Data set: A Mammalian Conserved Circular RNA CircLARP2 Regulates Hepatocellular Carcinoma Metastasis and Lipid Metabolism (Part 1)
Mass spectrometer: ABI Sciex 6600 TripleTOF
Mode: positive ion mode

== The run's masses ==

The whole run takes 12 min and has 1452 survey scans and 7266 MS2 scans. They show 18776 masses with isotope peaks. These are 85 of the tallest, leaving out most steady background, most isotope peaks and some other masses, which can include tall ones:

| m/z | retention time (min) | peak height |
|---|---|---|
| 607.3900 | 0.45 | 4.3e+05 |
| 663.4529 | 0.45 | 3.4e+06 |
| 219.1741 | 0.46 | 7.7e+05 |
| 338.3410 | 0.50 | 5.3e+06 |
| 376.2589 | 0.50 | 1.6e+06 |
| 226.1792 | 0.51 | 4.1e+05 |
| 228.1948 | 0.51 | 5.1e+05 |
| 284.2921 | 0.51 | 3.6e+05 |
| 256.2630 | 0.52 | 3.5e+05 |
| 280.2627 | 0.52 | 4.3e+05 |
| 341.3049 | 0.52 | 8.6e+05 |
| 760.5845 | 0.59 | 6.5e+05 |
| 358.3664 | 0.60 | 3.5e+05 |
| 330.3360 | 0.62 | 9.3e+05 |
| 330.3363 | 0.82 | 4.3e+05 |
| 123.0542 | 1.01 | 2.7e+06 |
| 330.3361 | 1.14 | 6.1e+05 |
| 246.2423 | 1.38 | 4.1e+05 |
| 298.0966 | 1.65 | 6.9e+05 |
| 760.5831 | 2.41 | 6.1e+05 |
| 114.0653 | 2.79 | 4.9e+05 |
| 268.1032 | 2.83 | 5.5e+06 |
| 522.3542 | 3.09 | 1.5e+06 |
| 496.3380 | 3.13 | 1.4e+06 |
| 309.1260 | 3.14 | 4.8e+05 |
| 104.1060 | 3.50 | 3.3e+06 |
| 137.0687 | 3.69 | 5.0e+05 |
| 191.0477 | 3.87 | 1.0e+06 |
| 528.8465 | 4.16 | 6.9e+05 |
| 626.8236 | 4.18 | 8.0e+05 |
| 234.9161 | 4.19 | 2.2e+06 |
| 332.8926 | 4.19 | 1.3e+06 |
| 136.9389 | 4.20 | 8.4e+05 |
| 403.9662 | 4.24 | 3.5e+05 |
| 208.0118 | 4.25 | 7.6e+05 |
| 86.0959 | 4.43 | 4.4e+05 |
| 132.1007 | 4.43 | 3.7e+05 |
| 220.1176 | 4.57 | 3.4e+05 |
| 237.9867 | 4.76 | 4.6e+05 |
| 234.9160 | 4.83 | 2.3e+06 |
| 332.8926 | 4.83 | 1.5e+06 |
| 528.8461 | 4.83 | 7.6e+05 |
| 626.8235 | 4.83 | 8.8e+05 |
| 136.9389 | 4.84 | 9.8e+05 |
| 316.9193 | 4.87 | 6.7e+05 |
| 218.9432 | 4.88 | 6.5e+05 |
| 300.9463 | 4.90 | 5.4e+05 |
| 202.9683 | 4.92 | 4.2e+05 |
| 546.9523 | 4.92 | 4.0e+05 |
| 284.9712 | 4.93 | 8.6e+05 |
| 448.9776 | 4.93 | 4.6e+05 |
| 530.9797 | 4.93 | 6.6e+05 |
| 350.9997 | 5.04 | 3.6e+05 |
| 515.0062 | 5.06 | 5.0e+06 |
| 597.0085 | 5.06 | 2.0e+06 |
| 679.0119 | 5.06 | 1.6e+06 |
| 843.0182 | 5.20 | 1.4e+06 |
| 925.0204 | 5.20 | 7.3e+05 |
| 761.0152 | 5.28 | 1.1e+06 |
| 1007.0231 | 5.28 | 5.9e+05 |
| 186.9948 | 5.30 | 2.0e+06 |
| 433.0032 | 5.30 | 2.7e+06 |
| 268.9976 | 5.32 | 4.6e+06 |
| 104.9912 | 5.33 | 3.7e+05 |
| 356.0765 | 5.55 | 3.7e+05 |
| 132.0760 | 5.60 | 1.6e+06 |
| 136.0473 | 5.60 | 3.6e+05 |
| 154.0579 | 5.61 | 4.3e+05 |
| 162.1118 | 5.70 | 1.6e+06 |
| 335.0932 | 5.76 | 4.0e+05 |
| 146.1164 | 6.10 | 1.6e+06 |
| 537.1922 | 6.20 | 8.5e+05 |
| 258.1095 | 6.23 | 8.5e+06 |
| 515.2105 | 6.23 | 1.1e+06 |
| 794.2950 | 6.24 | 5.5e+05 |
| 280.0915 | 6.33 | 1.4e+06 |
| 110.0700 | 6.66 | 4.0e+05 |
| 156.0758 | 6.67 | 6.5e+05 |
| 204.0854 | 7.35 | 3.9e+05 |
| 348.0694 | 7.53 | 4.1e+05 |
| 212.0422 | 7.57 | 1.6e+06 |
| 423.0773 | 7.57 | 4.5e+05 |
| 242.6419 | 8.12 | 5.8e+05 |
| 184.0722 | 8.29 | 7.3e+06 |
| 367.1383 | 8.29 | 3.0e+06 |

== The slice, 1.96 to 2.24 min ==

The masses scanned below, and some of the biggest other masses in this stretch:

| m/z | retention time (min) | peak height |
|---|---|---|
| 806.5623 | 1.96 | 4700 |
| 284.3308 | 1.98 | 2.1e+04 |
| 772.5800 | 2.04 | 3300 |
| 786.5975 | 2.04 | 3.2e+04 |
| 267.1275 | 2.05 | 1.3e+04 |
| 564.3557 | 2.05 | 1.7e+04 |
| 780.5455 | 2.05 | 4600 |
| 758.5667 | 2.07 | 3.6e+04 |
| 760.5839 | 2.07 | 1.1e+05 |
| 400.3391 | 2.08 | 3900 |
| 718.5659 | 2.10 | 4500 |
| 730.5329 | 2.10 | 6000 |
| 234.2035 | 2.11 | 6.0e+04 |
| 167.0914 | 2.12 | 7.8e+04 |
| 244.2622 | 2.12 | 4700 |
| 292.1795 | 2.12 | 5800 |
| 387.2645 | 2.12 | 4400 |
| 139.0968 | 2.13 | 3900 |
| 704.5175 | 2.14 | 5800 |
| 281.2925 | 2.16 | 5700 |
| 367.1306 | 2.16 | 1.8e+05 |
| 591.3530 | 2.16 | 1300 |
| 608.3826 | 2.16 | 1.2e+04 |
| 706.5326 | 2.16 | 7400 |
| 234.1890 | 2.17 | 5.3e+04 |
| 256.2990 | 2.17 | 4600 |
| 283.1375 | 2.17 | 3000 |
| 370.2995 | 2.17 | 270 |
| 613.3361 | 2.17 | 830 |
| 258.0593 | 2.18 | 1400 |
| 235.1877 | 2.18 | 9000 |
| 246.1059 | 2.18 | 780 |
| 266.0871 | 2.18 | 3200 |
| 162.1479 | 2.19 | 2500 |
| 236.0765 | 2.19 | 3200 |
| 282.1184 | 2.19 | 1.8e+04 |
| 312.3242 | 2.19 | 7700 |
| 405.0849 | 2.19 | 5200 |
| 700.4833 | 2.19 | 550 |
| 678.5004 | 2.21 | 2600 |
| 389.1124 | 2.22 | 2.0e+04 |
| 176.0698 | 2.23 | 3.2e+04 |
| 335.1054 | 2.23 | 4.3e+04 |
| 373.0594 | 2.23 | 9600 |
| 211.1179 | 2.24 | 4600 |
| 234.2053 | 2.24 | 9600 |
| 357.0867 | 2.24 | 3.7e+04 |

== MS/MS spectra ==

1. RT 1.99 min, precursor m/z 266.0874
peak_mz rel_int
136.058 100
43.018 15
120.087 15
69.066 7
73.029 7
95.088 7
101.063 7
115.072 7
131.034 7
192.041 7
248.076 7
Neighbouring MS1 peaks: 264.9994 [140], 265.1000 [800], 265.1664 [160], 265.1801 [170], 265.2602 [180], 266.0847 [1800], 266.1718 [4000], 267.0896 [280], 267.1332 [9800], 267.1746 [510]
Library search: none. Formula: undetermined. By mass alone: 73.029 C3H5O2+, 43.018 C2H3O+. The spectrum may be mixed.

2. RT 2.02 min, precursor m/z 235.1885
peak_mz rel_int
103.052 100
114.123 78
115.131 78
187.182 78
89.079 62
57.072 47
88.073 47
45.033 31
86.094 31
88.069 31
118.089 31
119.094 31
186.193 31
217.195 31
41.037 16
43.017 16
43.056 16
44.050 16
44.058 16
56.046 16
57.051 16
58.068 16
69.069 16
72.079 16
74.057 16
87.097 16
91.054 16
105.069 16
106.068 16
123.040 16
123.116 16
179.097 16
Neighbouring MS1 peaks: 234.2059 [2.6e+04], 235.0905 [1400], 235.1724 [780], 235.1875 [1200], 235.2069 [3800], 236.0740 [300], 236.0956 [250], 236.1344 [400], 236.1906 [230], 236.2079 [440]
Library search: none. Formula: undetermined. By mass alone: 45.033 C2H5O+, 44.050 C2H6N+. The spectrum may be mixed.

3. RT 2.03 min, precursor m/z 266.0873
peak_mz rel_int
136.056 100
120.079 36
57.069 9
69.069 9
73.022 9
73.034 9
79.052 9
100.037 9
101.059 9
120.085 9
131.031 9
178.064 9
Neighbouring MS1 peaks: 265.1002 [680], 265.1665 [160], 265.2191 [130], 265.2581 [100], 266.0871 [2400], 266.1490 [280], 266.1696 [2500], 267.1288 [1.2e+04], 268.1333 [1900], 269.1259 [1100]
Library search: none. Formula candidates: C10H20NO3S2+ 0.13. By mass alone: 69.069 C5H9+, 57.069 C4H9+. The spectrum may be mixed.

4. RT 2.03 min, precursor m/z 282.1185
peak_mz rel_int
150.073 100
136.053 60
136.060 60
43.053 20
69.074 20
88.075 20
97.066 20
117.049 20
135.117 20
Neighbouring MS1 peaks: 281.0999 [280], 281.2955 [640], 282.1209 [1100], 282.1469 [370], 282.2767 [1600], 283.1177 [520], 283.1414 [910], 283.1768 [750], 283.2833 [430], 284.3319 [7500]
Ion formula C11H16N5O4+; adduct and structure open. This scan alone may not settle the call. The spectrum may be mixed.
Fragment ions: 43.053 C3H7+ | 88.075 C4H10NO+ | 97.066 C6H9O+ | 136.060 C4H10NO4+

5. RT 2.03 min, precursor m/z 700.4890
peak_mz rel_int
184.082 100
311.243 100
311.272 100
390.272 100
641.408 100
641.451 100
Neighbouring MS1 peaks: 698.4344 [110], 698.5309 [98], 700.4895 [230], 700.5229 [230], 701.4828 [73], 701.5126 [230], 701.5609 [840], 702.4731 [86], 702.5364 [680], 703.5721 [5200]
Best ion formula, uncertain: C36H72NNaO8P+. Likely class: Glycerophospholipids. This scan alone may not settle the call. The spectrum may be mixed.
Fragment ions: 390.272 C18H42NNaO4P+

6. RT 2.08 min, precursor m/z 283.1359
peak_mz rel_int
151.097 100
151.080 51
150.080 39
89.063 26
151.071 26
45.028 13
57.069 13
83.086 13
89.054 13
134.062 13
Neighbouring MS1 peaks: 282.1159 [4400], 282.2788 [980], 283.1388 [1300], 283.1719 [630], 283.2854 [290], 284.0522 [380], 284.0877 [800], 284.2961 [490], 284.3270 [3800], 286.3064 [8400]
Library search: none. Formula: undetermined. By mass alone: 83.086 C6H11+, 57.069 C4H9+.

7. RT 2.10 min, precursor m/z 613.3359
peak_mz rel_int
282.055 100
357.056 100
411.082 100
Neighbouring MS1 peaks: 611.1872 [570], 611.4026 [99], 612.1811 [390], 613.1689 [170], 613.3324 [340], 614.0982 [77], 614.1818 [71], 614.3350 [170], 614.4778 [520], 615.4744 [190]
Best ion formula, uncertain: C26H54NaO14+. This ion alone may not settle the call.

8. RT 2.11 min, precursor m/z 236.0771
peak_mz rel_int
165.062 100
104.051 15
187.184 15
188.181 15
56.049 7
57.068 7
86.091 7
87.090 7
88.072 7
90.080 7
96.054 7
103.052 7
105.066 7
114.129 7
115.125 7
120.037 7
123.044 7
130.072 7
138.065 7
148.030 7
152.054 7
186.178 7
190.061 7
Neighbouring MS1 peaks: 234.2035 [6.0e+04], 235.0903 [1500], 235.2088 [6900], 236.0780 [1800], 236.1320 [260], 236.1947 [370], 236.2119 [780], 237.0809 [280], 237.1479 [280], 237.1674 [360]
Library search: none. Formula: undetermined. By mass alone: 87.090 C4H11N2+, 56.049 C3H6N+. The spectrum may be mixed.

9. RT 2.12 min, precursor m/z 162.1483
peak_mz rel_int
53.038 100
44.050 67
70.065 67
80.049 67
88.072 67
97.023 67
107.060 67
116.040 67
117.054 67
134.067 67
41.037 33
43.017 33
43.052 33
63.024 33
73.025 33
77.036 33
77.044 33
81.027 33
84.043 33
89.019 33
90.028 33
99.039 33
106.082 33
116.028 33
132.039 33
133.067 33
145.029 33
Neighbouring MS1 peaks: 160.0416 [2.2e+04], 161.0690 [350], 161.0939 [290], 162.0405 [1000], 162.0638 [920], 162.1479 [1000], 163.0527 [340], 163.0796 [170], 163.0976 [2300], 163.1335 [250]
Best ion formula, uncertain: C8H20NO2+. Much of the strong signal is not assigned to this ion. The spectrum may be mixed.

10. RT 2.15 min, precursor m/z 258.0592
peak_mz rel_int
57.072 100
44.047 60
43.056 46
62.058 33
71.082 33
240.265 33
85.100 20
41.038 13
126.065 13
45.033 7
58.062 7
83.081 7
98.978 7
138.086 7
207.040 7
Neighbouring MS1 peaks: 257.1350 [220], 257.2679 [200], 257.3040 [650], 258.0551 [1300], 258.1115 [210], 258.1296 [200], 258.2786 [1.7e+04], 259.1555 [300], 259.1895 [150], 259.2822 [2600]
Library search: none. Formula: undetermined. By mass alone: 45.033 C2H5O+, 43.056 C3H7+, 41.038 C3H5+.

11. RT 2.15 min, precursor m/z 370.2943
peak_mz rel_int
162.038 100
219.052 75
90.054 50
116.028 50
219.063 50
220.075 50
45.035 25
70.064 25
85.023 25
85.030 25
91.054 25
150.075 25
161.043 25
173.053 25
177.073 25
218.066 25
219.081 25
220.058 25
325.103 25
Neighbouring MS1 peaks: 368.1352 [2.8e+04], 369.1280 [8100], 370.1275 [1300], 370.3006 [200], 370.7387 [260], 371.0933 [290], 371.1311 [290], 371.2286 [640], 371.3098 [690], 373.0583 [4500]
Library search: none. Formula: undetermined. By mass alone: 90.054 C3H8NO2+, 70.064 C4H8N+. Often a marker: 70.064 (proline immonium); isomers are possible.

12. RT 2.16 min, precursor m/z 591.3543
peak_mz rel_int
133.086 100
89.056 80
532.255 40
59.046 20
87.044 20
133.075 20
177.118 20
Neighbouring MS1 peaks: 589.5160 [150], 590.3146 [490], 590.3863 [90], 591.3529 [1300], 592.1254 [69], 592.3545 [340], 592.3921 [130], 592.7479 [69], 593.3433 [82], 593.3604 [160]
Elutes with scan 7, and together they fit one molecule, C26H54O14, as [M+Na]+ there and [M+H]+ here. [M+H]+ of C26H54O14; a weak lead is HO-PEG13-OH, OCCOCCOCCOCCOCCOCCOCCOCCOCCOCCOCCOCCOCCO or something close to it. Much of the strong signal is not assigned to this ion.

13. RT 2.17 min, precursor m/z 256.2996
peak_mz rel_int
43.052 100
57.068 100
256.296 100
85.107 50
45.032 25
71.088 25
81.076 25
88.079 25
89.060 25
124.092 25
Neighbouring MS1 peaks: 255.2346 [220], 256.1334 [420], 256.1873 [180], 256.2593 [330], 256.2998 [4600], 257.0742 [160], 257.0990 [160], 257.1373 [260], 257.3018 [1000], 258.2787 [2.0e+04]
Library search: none. Formula: undetermined. By mass alone: 45.032 C2H5O+.

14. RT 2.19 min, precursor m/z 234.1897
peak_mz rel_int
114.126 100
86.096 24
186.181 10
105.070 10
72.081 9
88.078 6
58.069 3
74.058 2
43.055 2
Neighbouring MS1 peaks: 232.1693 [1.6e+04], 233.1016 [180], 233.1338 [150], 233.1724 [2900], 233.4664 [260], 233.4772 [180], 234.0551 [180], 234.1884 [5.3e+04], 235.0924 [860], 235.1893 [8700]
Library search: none. Formula: undetermined. By mass alone: 86.096 C5H12N+, 72.081 C4H10N+. Often a marker: 86.096 (leucine or isoleucine immonium); isomers are possible.

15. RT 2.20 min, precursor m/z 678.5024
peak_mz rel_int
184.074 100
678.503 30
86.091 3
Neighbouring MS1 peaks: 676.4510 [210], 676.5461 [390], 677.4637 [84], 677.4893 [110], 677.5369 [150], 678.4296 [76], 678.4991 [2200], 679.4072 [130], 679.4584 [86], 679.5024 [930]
Likely the lipid PC 28:0 (C36H72NO8P, [M+H]+). This scan alone may not settle the call.

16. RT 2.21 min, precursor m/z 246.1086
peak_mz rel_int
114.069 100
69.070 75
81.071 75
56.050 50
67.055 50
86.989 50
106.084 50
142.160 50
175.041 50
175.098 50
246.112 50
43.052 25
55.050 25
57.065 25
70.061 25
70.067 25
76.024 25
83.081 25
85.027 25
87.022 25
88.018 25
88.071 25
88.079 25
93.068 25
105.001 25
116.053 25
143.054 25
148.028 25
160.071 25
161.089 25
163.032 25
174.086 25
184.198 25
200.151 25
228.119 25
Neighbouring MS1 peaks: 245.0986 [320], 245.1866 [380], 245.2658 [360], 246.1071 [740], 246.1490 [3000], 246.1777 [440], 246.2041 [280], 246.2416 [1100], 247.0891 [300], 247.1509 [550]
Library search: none. Formula: undetermined. By mass alone: 81.071 C6H9+, 69.070 C5H9+, 67.055 C5H7+, 56.050 C3H6N+. The spectrum may be mixed.

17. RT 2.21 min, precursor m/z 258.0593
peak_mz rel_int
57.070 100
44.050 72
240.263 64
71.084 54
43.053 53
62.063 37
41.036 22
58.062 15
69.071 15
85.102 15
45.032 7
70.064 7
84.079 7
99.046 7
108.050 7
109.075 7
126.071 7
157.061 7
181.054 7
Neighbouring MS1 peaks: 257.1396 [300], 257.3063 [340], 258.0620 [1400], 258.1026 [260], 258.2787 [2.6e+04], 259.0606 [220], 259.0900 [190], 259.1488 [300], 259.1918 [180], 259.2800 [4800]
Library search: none. Formula: undetermined. By mass alone: 84.079 C5H10N+, 70.064 C4H8N+, 57.070 C4H9+, 45.032 C2H5O+, 44.050 C2H6N+, 43.053 C3H7+. The spectrum may be mixed.

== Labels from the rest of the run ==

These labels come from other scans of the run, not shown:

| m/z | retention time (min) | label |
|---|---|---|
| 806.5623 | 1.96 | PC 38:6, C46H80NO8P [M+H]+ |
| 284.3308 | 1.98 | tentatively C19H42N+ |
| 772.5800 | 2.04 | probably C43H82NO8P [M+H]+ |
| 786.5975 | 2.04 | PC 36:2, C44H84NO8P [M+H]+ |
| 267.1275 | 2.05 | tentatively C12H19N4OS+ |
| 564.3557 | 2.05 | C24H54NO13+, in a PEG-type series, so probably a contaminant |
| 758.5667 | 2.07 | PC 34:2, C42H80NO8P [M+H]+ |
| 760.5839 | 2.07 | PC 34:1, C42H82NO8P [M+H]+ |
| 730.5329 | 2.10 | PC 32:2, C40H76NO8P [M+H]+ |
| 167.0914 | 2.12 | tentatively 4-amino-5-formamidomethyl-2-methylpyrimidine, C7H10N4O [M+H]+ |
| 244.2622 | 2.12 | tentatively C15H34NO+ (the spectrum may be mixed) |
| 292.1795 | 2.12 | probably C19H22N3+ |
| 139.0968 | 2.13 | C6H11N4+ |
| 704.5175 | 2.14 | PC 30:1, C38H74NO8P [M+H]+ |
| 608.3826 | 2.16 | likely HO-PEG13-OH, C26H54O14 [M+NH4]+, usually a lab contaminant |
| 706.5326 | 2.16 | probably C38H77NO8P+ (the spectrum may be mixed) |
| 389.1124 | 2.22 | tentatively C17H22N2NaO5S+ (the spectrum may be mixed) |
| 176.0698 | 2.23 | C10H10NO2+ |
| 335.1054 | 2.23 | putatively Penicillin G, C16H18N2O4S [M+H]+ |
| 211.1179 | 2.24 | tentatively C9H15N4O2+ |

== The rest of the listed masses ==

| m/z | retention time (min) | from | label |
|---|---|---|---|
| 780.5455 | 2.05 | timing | probably [M+Na]+ of the molecule that gives 758.5667 (PC 34:2) |
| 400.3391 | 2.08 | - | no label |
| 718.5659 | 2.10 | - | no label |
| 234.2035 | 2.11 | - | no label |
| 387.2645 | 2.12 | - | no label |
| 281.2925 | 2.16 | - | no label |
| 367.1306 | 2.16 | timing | probably [M+H]+ of the molecule that gives 389.1124 (tentatively C17H22N2O5S) |
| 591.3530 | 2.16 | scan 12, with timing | probably [M+H]+ of the molecule that gives 608.3826 (likely HO-PEG13-OH), usually a lab contaminant |
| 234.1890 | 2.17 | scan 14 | no label |
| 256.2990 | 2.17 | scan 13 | no label |
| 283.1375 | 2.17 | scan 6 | no label |
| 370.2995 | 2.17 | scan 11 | no label |
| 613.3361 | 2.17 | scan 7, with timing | probably [M+Na]+ of the molecule that gives 608.3826 (likely HO-PEG13-OH), usually a lab contaminant |
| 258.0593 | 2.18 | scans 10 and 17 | no label |
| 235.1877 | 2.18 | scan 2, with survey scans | probably an isotope peak of 234.1890 |
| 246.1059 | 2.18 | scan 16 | no label |
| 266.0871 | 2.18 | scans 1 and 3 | no label |
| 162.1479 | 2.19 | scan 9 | tentatively C8H20NO2+ (the spectrum may be mixed) |
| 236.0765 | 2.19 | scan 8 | no label |
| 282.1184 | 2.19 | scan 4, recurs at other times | probably C11H16N5O4+ (the spectrum may be mixed) (perhaps background, or a peak's tail) |
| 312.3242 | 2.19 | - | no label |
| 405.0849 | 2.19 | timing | probably [M+K]+ of the molecule that gives 389.1124 (tentatively C17H22N2O5S) |
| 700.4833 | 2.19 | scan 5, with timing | probably [M+Na]+ of the molecule that gives 678.5004 (likely PC 28:0) |
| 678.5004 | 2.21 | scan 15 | likely PC 28:0, C36H72NO8P [M+H]+ |
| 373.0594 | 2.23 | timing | probably [M+K]+ of the molecule that gives 335.1054 (putatively Penicillin G) |
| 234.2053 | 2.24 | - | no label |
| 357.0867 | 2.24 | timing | probably [M+Na]+ of the molecule that gives 335.1054 (putatively Penicillin G) |

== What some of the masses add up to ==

- At 2.07 min, 2 masses probably come from one molecule, PC 34:2 (C42H80NO8P): 758.5667 [M+H]+ and 780.5455 [M+Na]+.
- At 2.16 min, 3 masses probably come from one molecule, likely HO-PEG13-OH (C26H54O14), usually a lab contaminant: 608.3826 [M+NH4]+, 591.3530 [M+H]+ and 613.3361 [M+Na]+.
- At 2.21 min, 2 masses probably come from one molecule, likely PC 28:0 (C36H72NO8P): 678.5004 [M+H]+ and 700.4833 [M+Na]+.
- At 2.22 min, 3 masses probably come from one molecule, C17H22N2O5S: 389.1124 [M+Na]+, 367.1306 [M+H]+ and 405.0849 [M+K]+.
- At 2.23 min, 3 masses probably come from one molecule, putatively Penicillin G (C16H18N2O4S): 335.1054 [M+H]+, 357.0867 [M+Na]+ and 373.0594 [M+K]+.